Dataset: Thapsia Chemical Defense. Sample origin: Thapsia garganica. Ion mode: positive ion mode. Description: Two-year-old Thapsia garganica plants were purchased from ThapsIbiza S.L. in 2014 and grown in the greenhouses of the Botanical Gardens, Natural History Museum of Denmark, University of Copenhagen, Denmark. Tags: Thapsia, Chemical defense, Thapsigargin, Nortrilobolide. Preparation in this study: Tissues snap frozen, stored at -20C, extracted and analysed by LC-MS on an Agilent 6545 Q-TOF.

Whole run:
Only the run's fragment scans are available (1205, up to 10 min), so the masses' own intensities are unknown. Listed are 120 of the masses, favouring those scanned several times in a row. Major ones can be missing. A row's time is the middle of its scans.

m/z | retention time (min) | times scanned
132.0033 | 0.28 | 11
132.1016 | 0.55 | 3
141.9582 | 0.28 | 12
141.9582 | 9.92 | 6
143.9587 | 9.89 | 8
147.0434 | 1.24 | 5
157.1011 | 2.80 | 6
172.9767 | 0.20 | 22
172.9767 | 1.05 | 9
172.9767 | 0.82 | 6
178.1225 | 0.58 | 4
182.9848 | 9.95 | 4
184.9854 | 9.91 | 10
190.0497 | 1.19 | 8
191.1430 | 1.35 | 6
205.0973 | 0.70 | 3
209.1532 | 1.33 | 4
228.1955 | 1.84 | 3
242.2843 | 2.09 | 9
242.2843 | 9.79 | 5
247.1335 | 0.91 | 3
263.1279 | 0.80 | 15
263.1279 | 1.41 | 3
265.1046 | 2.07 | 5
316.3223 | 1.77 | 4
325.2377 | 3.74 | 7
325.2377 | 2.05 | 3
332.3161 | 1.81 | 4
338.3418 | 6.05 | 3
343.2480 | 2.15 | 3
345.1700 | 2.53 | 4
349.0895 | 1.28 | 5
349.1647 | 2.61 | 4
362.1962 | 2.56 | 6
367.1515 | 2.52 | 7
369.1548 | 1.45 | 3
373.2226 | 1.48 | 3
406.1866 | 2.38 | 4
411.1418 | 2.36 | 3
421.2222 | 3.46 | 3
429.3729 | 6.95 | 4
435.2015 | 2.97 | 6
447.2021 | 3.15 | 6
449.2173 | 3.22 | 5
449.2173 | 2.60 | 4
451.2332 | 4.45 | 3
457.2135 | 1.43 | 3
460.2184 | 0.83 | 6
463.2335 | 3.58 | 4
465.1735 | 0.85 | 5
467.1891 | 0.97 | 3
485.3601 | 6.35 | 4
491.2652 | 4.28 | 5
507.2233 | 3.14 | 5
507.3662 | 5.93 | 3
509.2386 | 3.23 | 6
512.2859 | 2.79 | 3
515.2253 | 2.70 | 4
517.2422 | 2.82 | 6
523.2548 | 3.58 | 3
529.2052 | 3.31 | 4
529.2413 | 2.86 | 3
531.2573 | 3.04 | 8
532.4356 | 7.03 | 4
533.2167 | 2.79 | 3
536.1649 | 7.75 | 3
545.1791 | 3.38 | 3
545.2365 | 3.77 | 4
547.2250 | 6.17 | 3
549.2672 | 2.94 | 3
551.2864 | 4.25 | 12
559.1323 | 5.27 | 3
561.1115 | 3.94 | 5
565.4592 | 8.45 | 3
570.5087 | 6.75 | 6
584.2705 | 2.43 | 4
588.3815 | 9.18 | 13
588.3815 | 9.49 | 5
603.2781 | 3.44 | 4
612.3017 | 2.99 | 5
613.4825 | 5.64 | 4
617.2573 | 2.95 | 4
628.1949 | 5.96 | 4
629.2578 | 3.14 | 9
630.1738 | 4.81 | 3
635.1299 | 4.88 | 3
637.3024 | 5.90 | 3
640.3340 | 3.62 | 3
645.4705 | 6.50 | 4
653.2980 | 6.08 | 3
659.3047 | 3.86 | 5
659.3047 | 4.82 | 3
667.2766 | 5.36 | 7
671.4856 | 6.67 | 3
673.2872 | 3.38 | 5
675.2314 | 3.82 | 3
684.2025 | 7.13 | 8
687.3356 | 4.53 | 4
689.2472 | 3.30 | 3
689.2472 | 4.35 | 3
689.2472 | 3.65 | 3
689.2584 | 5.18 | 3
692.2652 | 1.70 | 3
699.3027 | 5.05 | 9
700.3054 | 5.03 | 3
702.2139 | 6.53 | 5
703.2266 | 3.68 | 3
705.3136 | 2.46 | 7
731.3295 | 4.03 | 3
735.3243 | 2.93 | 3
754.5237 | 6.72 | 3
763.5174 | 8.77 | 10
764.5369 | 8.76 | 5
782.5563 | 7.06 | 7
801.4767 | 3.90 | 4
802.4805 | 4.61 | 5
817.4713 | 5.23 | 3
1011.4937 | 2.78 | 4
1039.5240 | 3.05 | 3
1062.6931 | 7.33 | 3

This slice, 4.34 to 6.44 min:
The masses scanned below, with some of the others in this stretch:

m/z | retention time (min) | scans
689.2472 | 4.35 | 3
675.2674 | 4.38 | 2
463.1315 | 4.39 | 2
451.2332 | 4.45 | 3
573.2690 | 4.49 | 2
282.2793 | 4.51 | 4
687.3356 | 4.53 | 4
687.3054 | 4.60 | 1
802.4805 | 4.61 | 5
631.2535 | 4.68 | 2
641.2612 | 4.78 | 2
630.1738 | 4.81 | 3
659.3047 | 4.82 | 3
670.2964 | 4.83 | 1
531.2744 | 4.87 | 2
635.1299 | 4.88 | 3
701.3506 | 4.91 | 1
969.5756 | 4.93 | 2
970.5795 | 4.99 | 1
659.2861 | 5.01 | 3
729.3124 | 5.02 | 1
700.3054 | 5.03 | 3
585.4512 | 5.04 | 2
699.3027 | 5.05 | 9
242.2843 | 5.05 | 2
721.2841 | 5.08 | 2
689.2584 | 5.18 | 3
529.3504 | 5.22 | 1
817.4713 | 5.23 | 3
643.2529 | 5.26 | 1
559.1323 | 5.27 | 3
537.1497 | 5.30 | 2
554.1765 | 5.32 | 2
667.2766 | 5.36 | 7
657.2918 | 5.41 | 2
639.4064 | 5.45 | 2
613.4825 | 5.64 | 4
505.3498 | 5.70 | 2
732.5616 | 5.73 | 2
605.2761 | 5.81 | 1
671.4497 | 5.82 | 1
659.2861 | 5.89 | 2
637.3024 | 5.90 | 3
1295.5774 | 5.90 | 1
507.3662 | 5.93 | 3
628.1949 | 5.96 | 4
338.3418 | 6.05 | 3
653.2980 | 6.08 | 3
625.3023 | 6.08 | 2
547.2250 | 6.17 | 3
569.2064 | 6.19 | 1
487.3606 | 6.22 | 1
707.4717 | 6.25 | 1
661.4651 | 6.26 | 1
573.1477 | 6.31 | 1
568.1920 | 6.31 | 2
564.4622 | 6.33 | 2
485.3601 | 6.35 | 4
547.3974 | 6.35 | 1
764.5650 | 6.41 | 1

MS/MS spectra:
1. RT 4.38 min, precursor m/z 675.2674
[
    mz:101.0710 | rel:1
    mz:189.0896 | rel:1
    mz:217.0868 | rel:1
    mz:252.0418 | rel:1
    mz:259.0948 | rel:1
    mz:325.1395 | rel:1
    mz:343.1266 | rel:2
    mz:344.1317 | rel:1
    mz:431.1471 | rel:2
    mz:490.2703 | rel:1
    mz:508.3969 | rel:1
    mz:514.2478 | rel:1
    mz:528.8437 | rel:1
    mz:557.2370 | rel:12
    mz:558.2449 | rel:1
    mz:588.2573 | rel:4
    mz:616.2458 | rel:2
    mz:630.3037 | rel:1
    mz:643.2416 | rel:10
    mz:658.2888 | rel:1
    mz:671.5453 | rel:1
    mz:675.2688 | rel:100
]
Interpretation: Neutral losses: CH4O to 643.2416. Low-mass fragments fit 101.0710 C4H9N2O+.

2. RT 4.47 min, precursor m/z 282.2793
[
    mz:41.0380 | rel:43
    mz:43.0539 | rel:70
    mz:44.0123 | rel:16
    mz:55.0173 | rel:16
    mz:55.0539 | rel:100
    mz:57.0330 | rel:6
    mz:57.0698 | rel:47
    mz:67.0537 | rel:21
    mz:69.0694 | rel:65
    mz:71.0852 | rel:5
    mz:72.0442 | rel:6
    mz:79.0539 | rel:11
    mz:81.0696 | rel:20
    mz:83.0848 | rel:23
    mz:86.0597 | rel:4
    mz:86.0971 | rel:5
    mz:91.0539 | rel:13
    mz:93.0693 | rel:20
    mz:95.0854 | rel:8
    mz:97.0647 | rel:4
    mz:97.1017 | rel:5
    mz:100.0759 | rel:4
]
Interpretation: C18H36NO+; most likely C18H35NO as [M+H]+. No structure assigned.
Peaks:
  97.1017 = C7H13+
  95.0854 = C7H11+
  93.0693 = C7H9+
  91.0539 = C7H7+
  86.0971 = C5H12N+
  83.0848 = C6H11+
  81.0696 = C6H9+
  79.0539 = C6H7+
  72.0442 = C3H6NO+
  71.0852 = C5H11+
  69.0694 = C5H9+
  67.0537 = C5H7+
  57.0698 = C4H9+
  57.0330 = C3H5O+
  55.0539 = C4H7+
  55.0173 = C3H3O+
  44.0123 = CH2NO+
  43.0539 = C3H7+
  41.0380 = C3H5+

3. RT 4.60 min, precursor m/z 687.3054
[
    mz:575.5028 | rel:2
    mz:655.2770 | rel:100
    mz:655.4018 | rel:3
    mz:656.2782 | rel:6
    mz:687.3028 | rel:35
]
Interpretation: Ion formula probably C37H43N4O9+. A better scan would help confirm this.
Peaks:
  687.3028 = precursor
  655.2770 = C36H39N4O8+ (loss of CH4O)

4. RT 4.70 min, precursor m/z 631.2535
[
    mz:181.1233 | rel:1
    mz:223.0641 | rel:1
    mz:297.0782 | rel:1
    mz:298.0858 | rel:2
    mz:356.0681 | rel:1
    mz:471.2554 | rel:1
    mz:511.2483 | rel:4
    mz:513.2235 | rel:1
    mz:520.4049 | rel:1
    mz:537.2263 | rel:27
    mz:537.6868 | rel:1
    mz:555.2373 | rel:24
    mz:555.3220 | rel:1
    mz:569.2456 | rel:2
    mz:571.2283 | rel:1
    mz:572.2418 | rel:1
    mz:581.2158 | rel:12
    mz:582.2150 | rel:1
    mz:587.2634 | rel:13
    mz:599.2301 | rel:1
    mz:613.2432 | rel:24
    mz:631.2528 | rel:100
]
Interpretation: Neutral losses: H2O to 613.2432, CO2 to 587.2634. Ranked ion formulas (unconfirmed): C28H43N2O12S+ 0.27; C37H35N4O6+ 0.08.

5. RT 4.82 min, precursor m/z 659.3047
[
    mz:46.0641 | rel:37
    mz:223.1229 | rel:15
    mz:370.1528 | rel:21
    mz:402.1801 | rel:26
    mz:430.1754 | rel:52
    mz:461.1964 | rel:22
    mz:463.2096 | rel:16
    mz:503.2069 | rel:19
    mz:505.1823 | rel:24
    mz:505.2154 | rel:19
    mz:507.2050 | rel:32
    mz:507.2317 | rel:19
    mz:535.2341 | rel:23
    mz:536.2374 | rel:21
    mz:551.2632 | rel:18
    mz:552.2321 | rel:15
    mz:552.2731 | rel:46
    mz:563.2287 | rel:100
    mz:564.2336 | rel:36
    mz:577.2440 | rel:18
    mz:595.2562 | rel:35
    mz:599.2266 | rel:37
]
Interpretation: C36H43N4O8+; most likely C36H42N4O8 as [M+H]+. No structure assigned. Class: Tetrapyrroles and derivatives. A better scan would help confirm this.
Peaks:
  599.2266 = C33H33N3O8+•
  595.2562 = C34H35N4O6+
  577.2440 = C34H33N4O5+
  563.2287 = C33H31N4O5+
  552.2321 = C29H34N3O8+
  536.2374 = C29H34N3O7+
  535.2341 = C31H35O8+
  507.2317 = C35H29N3O+•
  507.2050 = C32H29NO5+•
  505.1823 = C29H29O8+
  503.2069 = C30H31O7+
  461.1964 = C28H29O6+
  430.1754 = C25H24N3O4+
  402.1801 = C24H24N3O3+
  370.1528 = C23H20N3O2+
  223.1229 = C15H15N2+
  46.0641 = C2H8N+
Structure candidates for C36H42N4O8 [M+H]+, most likely first:
  CCc1c(C)c2[nH]c1=Cc1[nH]c(c(C(=O)OC)c1C)C(CC(=O)OC)=C1NC(=Cc3[nH]c(c(C(=O)O)c3C)C=2)C(C)C1CCC(=O)OC (12%)
  not listed (88%)

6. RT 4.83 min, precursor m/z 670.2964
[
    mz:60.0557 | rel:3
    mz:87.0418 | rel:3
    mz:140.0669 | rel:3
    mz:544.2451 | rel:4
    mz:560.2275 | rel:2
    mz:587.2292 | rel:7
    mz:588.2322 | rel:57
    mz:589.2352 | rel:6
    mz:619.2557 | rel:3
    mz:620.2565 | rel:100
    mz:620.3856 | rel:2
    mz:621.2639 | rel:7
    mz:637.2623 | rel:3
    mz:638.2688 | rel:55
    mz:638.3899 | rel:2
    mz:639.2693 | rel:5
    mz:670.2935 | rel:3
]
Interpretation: Ion formula probably C37H41N4O8+. What was isolated is the M+1 isotope of that ion.

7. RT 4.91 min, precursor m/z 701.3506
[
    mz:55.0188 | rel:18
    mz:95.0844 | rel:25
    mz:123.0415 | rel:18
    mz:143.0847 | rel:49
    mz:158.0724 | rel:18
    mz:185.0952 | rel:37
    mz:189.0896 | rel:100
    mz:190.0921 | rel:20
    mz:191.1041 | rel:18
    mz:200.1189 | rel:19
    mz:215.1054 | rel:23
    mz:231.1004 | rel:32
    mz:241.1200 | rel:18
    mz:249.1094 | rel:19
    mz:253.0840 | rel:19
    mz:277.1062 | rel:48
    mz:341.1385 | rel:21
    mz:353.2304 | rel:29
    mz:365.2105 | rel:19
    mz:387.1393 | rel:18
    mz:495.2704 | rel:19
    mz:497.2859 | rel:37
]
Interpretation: Ion formula probably C36H54NaO12+. A better scan would help confirm this.
Peaks:
  387.1393 = C19H24NaO7+
  341.1385 = C20H21O5+
  249.1094 = C12H18NaO4+
  241.1200 = C14H18NaO2+
  200.1189 = C14H16O+•
  191.1041 = C10H16NaO2+
  185.0952 = C13H13O+
  158.0724 = C11H10O+•
  143.0847 = C11H11+
  123.0415 = C5H8NaO2+
  95.0844 = C7H11+
  55.0188 = C3H3O+

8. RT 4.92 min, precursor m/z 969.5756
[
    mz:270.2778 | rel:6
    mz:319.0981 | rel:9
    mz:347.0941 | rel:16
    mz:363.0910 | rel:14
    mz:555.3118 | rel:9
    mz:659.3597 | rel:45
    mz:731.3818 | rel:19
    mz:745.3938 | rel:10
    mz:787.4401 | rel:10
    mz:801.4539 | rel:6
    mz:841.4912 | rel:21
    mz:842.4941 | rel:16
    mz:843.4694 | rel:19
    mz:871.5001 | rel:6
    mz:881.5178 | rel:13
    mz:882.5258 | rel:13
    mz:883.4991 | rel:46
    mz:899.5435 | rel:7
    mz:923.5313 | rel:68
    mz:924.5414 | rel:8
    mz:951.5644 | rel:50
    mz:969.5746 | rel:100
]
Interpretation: Neutral losses: H2O to 951.5644, C2H6O to 923.5313.

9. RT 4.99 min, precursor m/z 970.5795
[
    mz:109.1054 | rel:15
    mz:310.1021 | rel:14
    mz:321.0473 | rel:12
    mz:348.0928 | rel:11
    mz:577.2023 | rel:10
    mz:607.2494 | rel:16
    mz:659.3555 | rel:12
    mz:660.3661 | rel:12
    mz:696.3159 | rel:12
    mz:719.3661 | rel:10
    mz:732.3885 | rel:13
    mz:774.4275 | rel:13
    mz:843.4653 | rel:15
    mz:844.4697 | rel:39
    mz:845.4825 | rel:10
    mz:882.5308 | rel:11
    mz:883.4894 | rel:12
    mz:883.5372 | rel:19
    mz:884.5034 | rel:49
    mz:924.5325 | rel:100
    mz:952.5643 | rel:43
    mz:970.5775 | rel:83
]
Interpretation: Neutral losses: H2O to 952.5643, C2H6O to 924.5325.

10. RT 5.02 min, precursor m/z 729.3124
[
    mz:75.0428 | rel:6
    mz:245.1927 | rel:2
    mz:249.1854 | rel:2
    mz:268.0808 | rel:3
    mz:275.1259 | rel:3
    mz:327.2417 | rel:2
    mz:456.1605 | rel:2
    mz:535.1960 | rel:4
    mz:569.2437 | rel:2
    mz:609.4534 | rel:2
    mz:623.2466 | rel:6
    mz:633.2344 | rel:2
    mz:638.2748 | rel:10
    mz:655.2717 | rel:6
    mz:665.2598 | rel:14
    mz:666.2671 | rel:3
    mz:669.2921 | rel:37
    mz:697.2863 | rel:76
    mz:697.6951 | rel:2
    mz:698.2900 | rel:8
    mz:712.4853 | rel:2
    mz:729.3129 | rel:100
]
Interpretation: Ion formula probably C39H45N4O10+. Class: Tetrapyrroles and derivatives.
Peaks:
  729.3129 = precursor
  697.2863 = C38H41N4O9+ (loss of CH4O)
  669.2921 = C37H41N4O8+ (loss of C2H4O2)
  665.2598 = C37H37N4O8+
  655.2717 = C36H39N4O8+ (loss of C3H6O2)
  638.2748 = C38H40NO8+ (loss of CH5N3O2)
Structure candidates for C39H44N4O10 [M+H]+, most likely first:
  COCC1=C(C)C2=CC3=C(O)C(C)(C)C(=CC4=NC(=CC5=NC(=CC1=N2)C(CC(=O)OC)=C5CCC(=O)OC)C(CCC(=O)OC)=C4CC(=O)OC)N3 (11%)
  COCC1=C(C)C2=NC1=CC1=NC(=CC3=NC(=CC4=C(O)C(C)(C)C(=C2)N4)C(CC(=O)OC)=C3CCC(=O)OC)C(CCC(=O)OC)=C1CC(=O)OC (10%)
  COC(=O)CCC1c2nc(cc3[nH]c(cc4[nH]c(cc5nc(c2CC(=O)OC)C(C(=O)OC)=C5C)c(CC(=O)OC)c4C)c(CC(=O)OC)c3C)C1C (in silico) (6%)
  not listed (73%)

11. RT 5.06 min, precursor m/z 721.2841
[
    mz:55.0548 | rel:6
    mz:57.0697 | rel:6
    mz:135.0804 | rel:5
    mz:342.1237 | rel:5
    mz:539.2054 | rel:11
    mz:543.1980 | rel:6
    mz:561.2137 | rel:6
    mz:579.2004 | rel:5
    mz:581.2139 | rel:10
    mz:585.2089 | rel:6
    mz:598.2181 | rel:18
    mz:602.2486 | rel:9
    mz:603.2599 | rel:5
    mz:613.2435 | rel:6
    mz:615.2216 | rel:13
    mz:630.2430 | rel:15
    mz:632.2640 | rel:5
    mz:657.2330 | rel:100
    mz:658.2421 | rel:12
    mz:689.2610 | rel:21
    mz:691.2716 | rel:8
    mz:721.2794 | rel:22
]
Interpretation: C38H42N4NaO9+; most likely C38H42N4O9 as [M+Na]+. No structure assigned. Another ion of the same compound would help confirm this.
Peaks:
  721.2794 = precursor
  691.2716 = C37H40N4NaO8+ (loss of CH2O)
  689.2610 = C37H38N4NaO8+ (loss of CH4O)
  135.0804 = C9H11O+
  57.0697 = C4H9+
  55.0548 = C4H7+

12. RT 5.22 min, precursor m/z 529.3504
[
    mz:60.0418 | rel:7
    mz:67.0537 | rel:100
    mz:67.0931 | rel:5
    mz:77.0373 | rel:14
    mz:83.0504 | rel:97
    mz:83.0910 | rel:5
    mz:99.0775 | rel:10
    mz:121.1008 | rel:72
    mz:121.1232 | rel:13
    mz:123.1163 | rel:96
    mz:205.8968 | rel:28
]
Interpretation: Low-mass fragments fit 123.1163 C9H15+, 121.1008 C9H13+, 67.0537 C5H7+.

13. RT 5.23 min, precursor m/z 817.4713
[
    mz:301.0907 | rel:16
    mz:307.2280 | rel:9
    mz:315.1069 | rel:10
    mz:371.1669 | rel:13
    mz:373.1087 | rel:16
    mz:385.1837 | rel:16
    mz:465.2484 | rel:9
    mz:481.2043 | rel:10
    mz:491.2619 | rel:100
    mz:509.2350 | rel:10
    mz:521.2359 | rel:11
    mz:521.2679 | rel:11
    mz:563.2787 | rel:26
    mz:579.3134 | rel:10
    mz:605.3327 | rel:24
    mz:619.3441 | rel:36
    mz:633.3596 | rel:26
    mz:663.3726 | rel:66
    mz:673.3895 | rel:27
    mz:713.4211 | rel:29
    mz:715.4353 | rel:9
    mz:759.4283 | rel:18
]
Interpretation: Ion formula probably C43H70NaO13+. A better scan would help confirm this.
Peaks:
  563.2787 = C28H44NaO10+
  521.2679 = C26H42NaO9+
  307.2280 = C19H31O3+

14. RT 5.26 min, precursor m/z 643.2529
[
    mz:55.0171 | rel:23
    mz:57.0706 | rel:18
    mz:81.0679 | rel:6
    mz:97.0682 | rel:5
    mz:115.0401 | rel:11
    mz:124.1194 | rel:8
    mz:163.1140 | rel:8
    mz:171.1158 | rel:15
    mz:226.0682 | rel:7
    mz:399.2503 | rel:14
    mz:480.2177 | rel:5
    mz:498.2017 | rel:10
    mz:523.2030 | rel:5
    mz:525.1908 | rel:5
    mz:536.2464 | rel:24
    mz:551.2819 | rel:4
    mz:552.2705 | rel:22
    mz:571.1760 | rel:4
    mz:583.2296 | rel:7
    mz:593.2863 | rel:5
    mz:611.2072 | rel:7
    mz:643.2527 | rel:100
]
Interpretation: Neutral losses: C2H4O2 to 583.2296. Low-mass fragments fit 57.0706 C4H9+, 55.0171 C3H3O+.

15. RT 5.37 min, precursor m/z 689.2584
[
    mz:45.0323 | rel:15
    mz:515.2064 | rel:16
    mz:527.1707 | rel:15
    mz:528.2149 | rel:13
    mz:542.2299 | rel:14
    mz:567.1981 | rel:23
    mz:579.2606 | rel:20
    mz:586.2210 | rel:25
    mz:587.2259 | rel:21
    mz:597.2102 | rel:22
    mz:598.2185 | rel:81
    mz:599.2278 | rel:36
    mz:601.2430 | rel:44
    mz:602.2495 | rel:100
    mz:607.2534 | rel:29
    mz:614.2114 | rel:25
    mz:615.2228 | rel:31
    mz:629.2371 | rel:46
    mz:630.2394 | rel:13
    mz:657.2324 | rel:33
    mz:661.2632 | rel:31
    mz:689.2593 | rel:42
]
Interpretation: C37H38N4NaO8+; most likely C37H38N4O8 as [M+Na]+. No structure assigned. Another ion of the same compound would help confirm this.
Peaks:
  689.2593 = precursor
  661.2632 = C36H38N4NaO7+ (loss of CO)
  657.2324 = C36H34N4NaO7+ (loss of CH4O)
  629.2371 = C35H34N4NaO6+ (loss of C2H4O2)
  614.2114 = C36H33NNaO7+ (loss of CH5N3O)

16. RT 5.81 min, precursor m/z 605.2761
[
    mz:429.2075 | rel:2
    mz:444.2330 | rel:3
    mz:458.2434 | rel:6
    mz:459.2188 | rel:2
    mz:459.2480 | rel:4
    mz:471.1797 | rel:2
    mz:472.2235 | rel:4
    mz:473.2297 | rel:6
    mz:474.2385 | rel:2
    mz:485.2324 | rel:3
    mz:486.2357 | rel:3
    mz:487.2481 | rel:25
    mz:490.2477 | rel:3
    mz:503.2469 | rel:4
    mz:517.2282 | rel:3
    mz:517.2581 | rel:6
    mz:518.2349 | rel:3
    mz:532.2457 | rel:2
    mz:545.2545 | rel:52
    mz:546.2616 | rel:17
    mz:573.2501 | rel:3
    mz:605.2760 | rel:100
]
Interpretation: C36H37N4O5+; most likely C36H36N4O5 as [M+H]+. No structure assigned.
Peaks:
  605.2760 = precursor
  573.2501 = C35H33N4O4+ (loss of CH4O)
  545.2545 = C34H33N4O3+ (loss of C2H4O2)
  518.2349 = C34H32NO4+ (loss of C2H5N3O)
  517.2581 = C33H33N4O2+ (loss of C3H4O3)
  503.2469 = C32H31N4O2+
  490.2477 = C32H32N3O2+
  486.2357 = C29H32N3O4+
  474.2385 = C28H32N3O4+
  459.2188 = C30H27N4O+
  458.2434 = C28H32N3O3+
  444.2330 = C32H30NO+

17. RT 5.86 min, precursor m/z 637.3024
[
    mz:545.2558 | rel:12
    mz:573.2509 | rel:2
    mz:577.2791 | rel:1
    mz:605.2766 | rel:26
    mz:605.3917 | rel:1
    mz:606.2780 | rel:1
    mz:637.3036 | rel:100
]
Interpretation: C37H41N4O6+; most likely C37H40N4O6 as [M+H]+. No structure assigned. Class: Tetrapyrroles and derivatives.
Peaks:
  637.3036 = precursor
  605.2766 = C36H37N4O5+ (loss of CH4O)
  573.2509 = C35H33N4O4+
  545.2558 = C34H33N4O3+ (loss of C3H8O3)
Structure candidates for C37H40N4O6 [M+H]+, most likely first:
  C=Cc1c2[nH]c(c1C)C=C1NC(=C3c4[nH]c(c(C)c4C(=O)C3C(=O)OC)C=c3[nH]c(c(C=O)c3CC)=C2)C(CCC(=O)OCC)C1C (8%)
  C=Cc1c(C)c2cc3nc(c(CC(=O)OC)c4nc(cc5[nH]c(cc1[nH]2)c(C)c5CC)C(C)=C4C(=O)OC)C(CCC(=O)OC)=C3C (in silico) (8%)
  not listed (84%)

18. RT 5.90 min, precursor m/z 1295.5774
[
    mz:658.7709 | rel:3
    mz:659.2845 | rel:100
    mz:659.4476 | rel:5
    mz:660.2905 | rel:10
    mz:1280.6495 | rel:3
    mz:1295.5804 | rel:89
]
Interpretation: Appears at about the same time as scan 17, and together they fit one molecule, C37H40N4O6, as [M+H]+ there and [2M+Na]+ here. So this ion is probably C74H80N8NaO12+.

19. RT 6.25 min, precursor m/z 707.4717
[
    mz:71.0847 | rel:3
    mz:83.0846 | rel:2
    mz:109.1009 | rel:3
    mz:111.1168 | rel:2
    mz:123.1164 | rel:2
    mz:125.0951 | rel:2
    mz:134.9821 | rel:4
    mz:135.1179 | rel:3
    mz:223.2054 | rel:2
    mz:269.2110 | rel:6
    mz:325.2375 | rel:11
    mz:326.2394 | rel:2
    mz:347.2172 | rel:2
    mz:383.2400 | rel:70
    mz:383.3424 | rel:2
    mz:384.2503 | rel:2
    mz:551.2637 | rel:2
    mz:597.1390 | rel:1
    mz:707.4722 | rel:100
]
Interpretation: Ion formula probably C38H68NaO10+. Another ion of the same compound would help confirm this.
Peaks:
  707.4722 = precursor
  325.2375 = C19H33O4+
  269.2110 = C16H29O3+
  109.1009 = C8H13+
  71.0847 = C5H11+

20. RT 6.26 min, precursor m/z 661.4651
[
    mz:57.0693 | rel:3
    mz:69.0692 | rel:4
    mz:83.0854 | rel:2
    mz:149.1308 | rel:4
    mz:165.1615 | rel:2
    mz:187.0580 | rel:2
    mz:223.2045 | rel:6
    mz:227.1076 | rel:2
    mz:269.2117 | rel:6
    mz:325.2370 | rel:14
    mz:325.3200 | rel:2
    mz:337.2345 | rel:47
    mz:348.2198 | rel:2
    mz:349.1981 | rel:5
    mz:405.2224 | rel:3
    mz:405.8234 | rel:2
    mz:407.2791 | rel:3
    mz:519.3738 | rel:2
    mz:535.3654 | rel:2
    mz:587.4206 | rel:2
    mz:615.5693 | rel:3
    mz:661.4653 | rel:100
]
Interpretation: Low-mass fragments fit 83.0854 C6H11+, 69.0692 C5H9+, 57.0693 C4H9+.

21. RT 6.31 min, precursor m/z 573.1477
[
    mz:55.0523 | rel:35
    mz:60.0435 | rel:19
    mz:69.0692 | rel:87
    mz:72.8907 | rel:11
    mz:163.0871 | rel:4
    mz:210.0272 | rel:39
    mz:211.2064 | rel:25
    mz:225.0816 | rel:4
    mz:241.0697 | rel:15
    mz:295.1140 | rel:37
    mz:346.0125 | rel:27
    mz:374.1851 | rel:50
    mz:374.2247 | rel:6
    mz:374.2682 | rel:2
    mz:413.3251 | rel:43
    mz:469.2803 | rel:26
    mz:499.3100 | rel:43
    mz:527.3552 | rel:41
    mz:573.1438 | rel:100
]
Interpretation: Low-mass fragments fit 69.0692 C5H9+, 60.0435 C2H6NO+.

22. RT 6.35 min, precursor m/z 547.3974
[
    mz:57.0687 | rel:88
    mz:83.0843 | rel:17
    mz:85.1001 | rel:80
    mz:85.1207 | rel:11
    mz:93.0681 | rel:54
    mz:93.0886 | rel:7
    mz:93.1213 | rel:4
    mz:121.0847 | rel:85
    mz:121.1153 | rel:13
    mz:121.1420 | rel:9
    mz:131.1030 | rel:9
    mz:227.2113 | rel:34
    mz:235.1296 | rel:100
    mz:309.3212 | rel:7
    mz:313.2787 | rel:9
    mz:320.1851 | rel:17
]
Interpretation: Low-mass fragments fit 121.0847 C5H13O3+, 85.1001 C6H13+, 83.0843 C6H11+, 57.0687 C4H9+.

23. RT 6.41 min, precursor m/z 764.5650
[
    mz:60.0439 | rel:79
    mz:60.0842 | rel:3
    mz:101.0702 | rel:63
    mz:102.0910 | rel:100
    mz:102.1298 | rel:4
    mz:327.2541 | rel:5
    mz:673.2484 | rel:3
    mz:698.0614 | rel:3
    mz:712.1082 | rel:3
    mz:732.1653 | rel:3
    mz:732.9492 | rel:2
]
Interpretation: Low-mass fragments fit 101.0702 C4H9N2O+, 60.0439 C2H6NO+.

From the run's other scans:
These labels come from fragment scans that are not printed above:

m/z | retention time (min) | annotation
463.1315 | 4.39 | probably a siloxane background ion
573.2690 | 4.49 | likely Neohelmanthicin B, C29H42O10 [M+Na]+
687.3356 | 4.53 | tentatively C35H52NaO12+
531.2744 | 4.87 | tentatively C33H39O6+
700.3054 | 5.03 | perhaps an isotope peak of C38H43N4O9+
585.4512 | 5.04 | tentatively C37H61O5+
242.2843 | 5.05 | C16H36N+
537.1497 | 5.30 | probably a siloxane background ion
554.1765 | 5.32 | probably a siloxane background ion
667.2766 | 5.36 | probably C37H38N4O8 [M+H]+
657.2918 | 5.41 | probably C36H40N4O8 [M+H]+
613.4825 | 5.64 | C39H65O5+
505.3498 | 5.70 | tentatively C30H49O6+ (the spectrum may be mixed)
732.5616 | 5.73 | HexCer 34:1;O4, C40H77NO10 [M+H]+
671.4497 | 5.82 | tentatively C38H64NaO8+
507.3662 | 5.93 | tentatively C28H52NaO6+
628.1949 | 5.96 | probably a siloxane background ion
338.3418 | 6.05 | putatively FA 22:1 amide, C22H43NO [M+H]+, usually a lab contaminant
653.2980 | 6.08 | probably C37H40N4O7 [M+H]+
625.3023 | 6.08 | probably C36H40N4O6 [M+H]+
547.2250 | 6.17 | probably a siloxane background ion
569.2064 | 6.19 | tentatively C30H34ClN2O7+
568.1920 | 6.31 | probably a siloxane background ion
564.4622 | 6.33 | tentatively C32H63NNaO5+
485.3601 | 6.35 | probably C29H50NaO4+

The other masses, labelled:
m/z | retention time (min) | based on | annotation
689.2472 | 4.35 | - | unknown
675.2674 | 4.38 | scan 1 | unknown
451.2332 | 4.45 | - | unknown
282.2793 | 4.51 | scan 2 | probably C18H35NO [M+H]+
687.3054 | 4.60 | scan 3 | tentatively C37H43N4O9+
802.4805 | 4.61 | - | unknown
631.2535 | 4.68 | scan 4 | unknown
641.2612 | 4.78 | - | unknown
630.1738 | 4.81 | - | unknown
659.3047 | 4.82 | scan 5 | probably C36H42N4O8 [M+H]+
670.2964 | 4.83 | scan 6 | perhaps an isotope peak of C37H41N4O8+
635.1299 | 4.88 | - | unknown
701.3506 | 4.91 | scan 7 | tentatively C36H54NaO12+
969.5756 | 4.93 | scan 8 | unknown
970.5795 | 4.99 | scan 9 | unknown
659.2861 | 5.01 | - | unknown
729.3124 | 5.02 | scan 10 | tentatively C39H45N4O10+
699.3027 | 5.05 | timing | probably [M+H]+ of the molecule that gives 721.2841 (C38H42N4O9)
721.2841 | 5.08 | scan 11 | probably C38H42N4O9 [M+Na]+
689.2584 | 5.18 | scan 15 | probably C37H38N4O8 [M+Na]+
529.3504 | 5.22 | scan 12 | unknown
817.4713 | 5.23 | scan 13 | tentatively C43H70NaO13+
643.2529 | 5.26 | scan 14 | unknown
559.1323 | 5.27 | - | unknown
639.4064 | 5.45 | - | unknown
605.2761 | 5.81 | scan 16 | probably C36H36N4O5 [M+H]+
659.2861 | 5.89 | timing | probably [M+Na]+ of the molecule that gives 637.3024 (C37H40N4O6)
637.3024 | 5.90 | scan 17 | probably C37H40N4O6 [M+H]+
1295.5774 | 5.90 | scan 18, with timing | probably [2M+Na]+ of the molecule that gives 637.3024 (C37H40N4O6)
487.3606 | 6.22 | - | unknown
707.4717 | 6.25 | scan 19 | tentatively C38H68NaO10+
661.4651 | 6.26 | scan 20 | unknown
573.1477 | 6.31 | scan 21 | unknown
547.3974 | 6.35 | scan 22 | unknown
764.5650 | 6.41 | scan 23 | unknown

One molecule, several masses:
- At 5.08 min, 2 masses probably come from one molecule, C38H42N4O9: 721.2841 [M+Na]+ and 699.3027 [M+H]+.
- At 5.90 min, 3 masses probably come from one molecule, C37H40N4O6: 637.3024 [M+H]+, 659.2861 [M+Na]+ and 1295.5774 [2M+Na]+.